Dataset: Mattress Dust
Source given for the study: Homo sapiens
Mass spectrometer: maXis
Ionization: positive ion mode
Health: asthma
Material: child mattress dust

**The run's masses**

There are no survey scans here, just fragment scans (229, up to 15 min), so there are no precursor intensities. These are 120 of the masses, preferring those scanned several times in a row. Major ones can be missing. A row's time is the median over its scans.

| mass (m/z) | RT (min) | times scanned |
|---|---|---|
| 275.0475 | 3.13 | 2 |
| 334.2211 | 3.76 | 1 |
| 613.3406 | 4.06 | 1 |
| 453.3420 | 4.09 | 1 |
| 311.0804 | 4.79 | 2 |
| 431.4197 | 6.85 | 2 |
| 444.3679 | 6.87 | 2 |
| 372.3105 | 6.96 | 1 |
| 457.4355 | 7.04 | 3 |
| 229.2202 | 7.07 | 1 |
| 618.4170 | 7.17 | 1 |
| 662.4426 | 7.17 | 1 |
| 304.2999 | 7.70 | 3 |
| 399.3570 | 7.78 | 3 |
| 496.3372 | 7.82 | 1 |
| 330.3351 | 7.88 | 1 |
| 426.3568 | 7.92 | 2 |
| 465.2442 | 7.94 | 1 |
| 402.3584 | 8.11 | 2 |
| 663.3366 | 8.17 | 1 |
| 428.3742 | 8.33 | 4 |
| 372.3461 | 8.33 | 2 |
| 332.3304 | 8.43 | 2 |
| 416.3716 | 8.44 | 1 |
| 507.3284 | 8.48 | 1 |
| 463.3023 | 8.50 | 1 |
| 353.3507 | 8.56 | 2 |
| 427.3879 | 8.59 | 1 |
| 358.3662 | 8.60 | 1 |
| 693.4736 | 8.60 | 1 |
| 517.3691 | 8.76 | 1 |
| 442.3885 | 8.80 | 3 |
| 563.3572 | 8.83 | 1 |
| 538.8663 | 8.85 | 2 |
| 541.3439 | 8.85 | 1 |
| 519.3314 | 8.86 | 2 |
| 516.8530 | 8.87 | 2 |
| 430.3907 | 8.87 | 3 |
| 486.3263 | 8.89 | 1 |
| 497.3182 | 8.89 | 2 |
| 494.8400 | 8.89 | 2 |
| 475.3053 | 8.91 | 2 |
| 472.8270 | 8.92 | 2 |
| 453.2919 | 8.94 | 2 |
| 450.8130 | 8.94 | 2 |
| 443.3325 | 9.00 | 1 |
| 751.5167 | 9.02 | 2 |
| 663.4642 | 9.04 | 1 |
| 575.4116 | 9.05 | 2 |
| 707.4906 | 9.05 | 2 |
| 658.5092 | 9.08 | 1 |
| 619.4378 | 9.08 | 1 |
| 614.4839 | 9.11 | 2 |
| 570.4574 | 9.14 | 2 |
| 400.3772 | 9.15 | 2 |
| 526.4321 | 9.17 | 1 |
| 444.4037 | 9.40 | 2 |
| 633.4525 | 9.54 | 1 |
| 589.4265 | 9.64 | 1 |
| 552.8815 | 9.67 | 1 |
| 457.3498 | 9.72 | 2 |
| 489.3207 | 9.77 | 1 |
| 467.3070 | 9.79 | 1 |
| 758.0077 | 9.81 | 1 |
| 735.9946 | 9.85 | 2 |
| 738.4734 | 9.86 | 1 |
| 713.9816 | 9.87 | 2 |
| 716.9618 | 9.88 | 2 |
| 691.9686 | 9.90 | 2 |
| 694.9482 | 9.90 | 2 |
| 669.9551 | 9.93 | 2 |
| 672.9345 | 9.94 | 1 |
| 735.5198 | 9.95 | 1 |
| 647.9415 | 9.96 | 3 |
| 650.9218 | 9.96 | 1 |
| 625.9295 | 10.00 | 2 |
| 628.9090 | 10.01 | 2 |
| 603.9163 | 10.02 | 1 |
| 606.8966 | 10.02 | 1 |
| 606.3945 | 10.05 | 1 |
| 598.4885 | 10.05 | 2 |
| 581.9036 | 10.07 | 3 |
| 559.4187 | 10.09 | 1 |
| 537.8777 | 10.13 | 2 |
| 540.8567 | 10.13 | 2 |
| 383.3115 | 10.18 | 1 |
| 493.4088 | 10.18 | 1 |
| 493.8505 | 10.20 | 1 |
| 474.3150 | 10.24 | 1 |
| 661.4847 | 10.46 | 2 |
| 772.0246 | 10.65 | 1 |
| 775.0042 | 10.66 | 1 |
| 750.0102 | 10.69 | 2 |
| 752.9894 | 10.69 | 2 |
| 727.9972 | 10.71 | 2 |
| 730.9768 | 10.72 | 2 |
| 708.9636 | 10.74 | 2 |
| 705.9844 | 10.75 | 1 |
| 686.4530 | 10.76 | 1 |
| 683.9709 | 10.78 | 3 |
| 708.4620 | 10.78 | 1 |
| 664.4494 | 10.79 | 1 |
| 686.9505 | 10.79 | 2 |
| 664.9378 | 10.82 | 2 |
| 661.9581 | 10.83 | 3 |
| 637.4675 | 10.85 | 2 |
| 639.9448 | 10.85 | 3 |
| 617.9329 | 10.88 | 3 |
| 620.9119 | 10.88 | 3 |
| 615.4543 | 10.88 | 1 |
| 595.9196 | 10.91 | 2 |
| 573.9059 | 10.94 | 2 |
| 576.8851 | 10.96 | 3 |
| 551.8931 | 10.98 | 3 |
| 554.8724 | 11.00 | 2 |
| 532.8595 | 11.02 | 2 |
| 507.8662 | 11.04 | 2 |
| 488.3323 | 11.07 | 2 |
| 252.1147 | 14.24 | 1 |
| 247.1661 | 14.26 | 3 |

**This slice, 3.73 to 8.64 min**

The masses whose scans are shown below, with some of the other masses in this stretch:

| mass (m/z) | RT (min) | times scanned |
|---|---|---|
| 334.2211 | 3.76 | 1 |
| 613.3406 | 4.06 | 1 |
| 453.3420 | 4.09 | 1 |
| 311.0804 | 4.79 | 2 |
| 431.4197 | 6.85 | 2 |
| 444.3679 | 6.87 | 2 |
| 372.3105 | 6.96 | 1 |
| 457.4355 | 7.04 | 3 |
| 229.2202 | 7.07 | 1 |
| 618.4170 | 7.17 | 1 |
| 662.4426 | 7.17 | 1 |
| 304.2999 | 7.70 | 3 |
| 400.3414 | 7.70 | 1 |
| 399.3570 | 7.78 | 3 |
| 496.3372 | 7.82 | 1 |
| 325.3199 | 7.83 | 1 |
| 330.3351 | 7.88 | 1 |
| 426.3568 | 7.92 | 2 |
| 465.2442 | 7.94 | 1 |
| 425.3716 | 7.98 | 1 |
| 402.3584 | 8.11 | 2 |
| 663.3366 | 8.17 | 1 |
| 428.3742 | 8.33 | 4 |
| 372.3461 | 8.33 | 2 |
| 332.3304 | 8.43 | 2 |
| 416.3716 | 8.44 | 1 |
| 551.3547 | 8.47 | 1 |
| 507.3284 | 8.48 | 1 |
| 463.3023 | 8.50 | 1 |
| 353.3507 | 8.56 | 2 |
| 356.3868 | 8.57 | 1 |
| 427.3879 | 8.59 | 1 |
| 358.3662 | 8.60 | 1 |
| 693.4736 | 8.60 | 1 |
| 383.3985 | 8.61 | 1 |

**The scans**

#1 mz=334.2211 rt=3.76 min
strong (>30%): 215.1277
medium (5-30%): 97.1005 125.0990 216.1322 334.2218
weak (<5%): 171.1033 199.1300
By mass alone: 97.1005 C7H13+. Formula candidates: C16H32NO6+ 0.38. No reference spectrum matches.

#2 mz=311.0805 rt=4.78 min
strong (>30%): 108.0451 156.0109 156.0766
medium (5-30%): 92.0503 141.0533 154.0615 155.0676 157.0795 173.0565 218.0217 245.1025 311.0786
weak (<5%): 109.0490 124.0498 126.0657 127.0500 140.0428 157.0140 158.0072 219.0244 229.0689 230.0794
[M+H]+ of C12H14N4O4S, probably Sulfadimethoxine, COc1cc(NS(=O)(=O)c2ccc(N)cc2)nc(OC)n1.
Annotated peaks: 311.0786: precursor | 245.1025: C12H13N4O2+ loss of H2O2S | 173.0565: C6H9N2O4+ | 156.0766: C6H10N3O2+ (piece *Nc1cc(OC)nc(OC)n1) | 156.0109: C6H6NO2S+ (piece *S(=O)(=O)c1ccc(N)cc1) | 154.0615: C6H8N3O2+ (piece *Nc1cc(OC)nc(OC)n1) | 108.0451: C6H6NO+ | 92.0503: C6H6N+ (piece *c1ccc(N)cc1)
Candidates for C12H14N4O4S [M+H]+, with the chance of each: Sulfadimethoxine, COc1cc(NS(=O)(=O)c2ccc(N)cc2)nc(OC)n1 0.78 | sulphamoprine, COc1cc(OC)nc(NS(=O)(=O)c2ccc(N)cc2)n1 0.09 | Sulfadoxine, COc1ncnc(NS(=O)(=O)c2ccc(N)cc2)c1OC 0.05 | other 0.08

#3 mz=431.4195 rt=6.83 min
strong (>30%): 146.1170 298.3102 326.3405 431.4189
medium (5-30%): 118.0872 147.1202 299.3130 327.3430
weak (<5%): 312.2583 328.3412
[M+H]+ of C25H54N2O3; probably CCCCCCCCCCCCCCCCN(CCO)CCCN(CCO)CCO or a near isomer.
Annotated peaks: 431.4189: precursor | 326.3405: C21H44NO+ | 298.3102: C19H40NO+ | 146.1170: C7H16NO2+ | 118.0872: C5H12NO2+

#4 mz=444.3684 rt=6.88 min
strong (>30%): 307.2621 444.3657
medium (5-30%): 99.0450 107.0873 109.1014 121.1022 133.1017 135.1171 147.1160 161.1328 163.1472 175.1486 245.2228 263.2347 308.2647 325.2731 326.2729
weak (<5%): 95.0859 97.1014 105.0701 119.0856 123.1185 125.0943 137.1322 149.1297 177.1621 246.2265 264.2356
By mass alone: 121.1022 C9H13+, 107.0873 C8H11+. No confident formula. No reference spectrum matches.

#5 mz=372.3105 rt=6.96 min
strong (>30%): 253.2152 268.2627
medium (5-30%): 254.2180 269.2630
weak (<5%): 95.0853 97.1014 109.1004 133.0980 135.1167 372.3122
Tentative composition C21H42NO4+.
Annotated peaks: 372.3122: precursor | 268.2627: C17H34NO+ | 253.2152: C16H29O2+ | 95.0853: C7H11+
Candidates for C21H42NO4 [M]+, with the chance of each: CCCCCCCCCCCC(CC(=O)OCC[N+](C)(C)C)OC(C)=O (in silico) 0.11 | other 0.89

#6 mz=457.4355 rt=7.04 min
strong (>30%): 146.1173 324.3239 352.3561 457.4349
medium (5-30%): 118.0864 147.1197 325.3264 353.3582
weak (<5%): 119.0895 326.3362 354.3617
Tentatively CCCCCCCCC=CCCCCCCCCN(CCO)CCCN(CCO)CCO or a related isomer (C27H56N2O3, [M+H]+).
Annotated peaks: 457.4349: precursor | 352.3561: C23H46NO+ | 324.3239: C21H42NO+ | 146.1173: C7H16NO2+ | 118.0864: C5H12NO2+

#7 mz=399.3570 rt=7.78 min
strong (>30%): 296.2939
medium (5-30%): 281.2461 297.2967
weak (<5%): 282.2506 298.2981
[M+H]+ of C23H46N2O3; probably pendecamaine, CCCCCCCCCCCCCCCC(=O)NCCC[N+](C)(C)CC(=O)[O-] or a near isomer. Class: Carboxylic acids and derivatives.
Annotated peaks: 296.2939: C19H38NO+ | 281.2461: C18H33O2+

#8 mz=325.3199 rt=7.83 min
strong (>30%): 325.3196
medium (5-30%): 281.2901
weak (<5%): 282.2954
Composition C20H41N2O+; not identified further. This scan alone may not settle the call.

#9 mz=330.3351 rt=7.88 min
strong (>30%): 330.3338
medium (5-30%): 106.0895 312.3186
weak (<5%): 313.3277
Tentative composition C20H44NO2+. This scan alone may not settle the call.

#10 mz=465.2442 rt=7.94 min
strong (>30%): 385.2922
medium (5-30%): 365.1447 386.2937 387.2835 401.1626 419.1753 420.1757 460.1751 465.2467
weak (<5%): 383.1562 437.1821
Tentatively CCCCCCCCCCCCOCCOCCOCCOCCOS(=O)(=O)O or a related isomer (C20H42O8S, [M+Na]+).
Annotated peaks: 465.2467: precursor | 385.2922: C20H42NaO5+ loss of SO3

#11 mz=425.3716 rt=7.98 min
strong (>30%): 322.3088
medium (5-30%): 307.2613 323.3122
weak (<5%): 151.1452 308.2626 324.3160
Tentatively CCCCCCCCC=CCCCCCCCC(=O)NCCC[N+](C)(C)CC(=O)[O-] or a related isomer (C25H48N2O3, [M+H]+).
Annotated peaks: 322.3088: C21H40NO+ | 307.2613: C20H35O2+

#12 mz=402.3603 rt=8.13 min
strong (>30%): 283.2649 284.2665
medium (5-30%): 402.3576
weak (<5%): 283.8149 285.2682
Tentative composition C23H48NO4+.
Annotated peaks: 402.3576: precursor | 283.2649: C18H35O2+
Candidates for C23H48NO4 [M]+, with the chance of each: 2-hexadecanoyloxyethyl-bis(2-hydroxyethyl)-methylazanium, CCCCCCCCCCCCCCCC(=O)OCC[N+](C)(CCO)CCO 0.47 | other 0.53

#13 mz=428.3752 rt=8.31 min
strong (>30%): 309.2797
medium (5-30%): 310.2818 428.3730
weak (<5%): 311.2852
Tentatively CCCCCCCCC=CCCCCCCCC(=O)OCC[N+](C)(CCO)CCO or a related isomer (C25H50NO4, [M]+).
Annotated peaks: 428.3730: precursor | 309.2797: C20H37O2+

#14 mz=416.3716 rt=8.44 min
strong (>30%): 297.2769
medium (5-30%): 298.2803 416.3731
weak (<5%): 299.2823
Tentative composition C24H50NO4+.
Annotated peaks: 416.3731: precursor | 297.2769: C19H37O2+
Candidates for C24H50NO4 [M]+, with the chance of each: CCCCCCCCCCCCCCCCC(=O)OCC[N+](C)(CCO)CCO (in silico) 0.11 | other 0.89

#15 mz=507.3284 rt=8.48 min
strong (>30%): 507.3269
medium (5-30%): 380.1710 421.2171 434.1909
Composition C29H47O7+; not identified further. This scan alone may not settle the call.

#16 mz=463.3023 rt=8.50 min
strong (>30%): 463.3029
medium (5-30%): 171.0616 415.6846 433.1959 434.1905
Composition C25H44NaO6+; not identified further. This ion alone may not settle the call.

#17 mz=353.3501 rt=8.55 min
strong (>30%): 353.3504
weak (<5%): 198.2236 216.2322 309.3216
Composition C22H45N2O+; not identified further. This scan alone may not settle the call.
Annotated peaks: 353.3504: precursor | 216.2322: C13H30NO+ | 198.2236: C13H28N+

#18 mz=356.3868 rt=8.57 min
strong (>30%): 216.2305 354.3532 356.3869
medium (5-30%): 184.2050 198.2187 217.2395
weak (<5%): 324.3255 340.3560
Tentative composition C23H50NO+.

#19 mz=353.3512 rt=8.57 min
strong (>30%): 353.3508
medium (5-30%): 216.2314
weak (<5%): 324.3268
Likely formula C22H44N2O ([M+H]+, ion C22H45N2O+). This scan alone may not settle the call.
Annotated peaks: 353.3508: precursor | 324.3268: C21H42NO+ loss of CH3N | 216.2314: C13H30NO+
Candidates, with the chance of each: 2-(2-heptadecyl-4,5-dihydroimidazol-1-yl)ethanol, CCCCCCCCCCCCCCCCCC1=NCCN1CCO as [M+H]+ 0.39 | 2-[2-(15-methylhexadecyl)-4,5-dihydroimidazol-1-yl]ethanol, CC(C)CCCCCCCCCCCCCCC1=NCCN1CCO as [M+H]+ 0.07 | CCCCCCCCCCCCCCCC1=NCC[N+]1(CC)CCO as [M]+ 0.03 | other 0.51

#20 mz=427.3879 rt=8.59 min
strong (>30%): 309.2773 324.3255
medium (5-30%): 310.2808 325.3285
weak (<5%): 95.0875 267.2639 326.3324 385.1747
Tentatively carboxymethyl-dimethyl-[3-(octadecanoylamino)propyl]azanium, CCCCCCCCCCCCCCCCCC(=O)NCCC[N+](C)(C)CC(=O)[O-] or a related isomer (C25H50N2O3, [M+H]+).
Annotated peaks: 324.3255: C21H42NO+ | 309.2773: C20H37O2+

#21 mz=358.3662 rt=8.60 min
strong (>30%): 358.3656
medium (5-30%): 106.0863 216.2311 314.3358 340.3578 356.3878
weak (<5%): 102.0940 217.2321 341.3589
Composition C22H48NO2+; not identified further.

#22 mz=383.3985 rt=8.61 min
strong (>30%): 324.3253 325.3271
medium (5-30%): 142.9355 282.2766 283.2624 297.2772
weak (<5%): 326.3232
Tentatively trimethyl-[3-(octadecanoylamino)propyl]azanium, CCCCCCCCCCCCCCCCCC(=O)NCCC[N+](C)(C)C or a related isomer (C24H51N2O, [M]+).
Annotated peaks: 324.3253: C21H42NO+ loss of C3H9N | 282.2766: C18H36NO+
Candidates for C24H51N2O [M]+, with the chance of each: trimethyl-[3-(octadecanoylamino)propyl]azanium, CCCCCCCCCCCCCCCCCC(=O)NCCC[N+](C)(C)C 0.42 | trimethyl-[2-[methyl(octadecanoyl)amino]ethyl]azanium, CCCCCCCCCCCCCCCCCC(=O)N(C)CC[N+](C)(C)C 0.04 | other 0.54

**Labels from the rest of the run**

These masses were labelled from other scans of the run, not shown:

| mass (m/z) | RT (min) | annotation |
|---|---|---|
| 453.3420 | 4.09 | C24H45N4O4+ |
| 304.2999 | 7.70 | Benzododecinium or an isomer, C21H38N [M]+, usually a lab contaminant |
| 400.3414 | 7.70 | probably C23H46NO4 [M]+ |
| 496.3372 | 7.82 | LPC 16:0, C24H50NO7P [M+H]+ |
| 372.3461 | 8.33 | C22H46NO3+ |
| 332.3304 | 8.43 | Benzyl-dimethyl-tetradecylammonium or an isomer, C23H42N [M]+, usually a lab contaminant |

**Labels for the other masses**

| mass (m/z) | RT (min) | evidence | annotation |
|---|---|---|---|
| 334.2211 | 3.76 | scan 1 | unknown |
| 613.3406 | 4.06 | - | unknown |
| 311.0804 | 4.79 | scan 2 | likely Sulfadimethoxine, C12H14N4O4S [M+H]+, often an added standard |
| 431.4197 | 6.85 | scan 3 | likely CCCCCCCCCCCCCCCCN(CCO)CCCN(CCO)CCO or an isomer, C25H54N2O3 [M+H]+ |
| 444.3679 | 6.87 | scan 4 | unknown |
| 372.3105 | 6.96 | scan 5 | tentatively C21H42NO4+ |
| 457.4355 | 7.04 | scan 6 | tentatively CCCCCCCCC=CCCCCCCCCN(CCO)CCCN(CCO)CCO or an isomer, C27H56N2O3 [M+H]+ |
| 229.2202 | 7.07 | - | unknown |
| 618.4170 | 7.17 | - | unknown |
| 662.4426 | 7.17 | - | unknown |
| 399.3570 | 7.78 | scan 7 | likely pendecamaine or an isomer, C23H46N2O3 [M+H]+, usually a lab contaminant |
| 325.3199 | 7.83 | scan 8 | probably C20H41N2O+ |
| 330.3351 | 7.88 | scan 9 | tentatively C20H44NO2+ |
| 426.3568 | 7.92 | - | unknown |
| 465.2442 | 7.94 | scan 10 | tentatively CCCCCCCCCCCCOCCOCCOCCOCCOS(=O)(=O)O or an isomer, C20H42O8S [M+Na]+, usually a lab contaminant |
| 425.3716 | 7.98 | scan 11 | tentatively CCCCCCCCC=CCCCCCCCC(=O)NCCC[N+](C)(C)CC(=O)[O-] or an isomer, C25H48N2O3 [M+H]+, usually a lab contaminant |
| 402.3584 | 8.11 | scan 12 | tentatively C23H48NO4+ |
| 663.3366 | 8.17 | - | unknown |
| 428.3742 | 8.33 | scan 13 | tentatively CCCCCCCCC=CCCCCCCCC(=O)OCC[N+](C)(CCO)CCO or an isomer, C25H50NO4 [M]+, usually a lab contaminant |
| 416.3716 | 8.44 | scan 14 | tentatively C24H50NO4+ |
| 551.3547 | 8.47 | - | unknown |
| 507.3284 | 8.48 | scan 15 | probably C29H47O7+ |
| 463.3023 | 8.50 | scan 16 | probably C25H44NaO6+ |
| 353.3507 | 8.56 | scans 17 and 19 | probably C22H44N2O [M+H]+ |
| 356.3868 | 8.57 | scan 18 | tentatively C23H50NO+ |
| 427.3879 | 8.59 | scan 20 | tentatively carboxymethyl-dimethyl-[3-(octadecanoylamino)propyl]azanium or an isomer, C25H50N2O3 [M+H]+, usually a lab contaminant |
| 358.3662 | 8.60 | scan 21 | probably C22H48NO2+ |
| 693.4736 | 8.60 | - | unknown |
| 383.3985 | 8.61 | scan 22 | tentatively trimethyl-[3-(octadecanoylamino)propyl]azanium or an isomer, C24H51N2O [M]+ |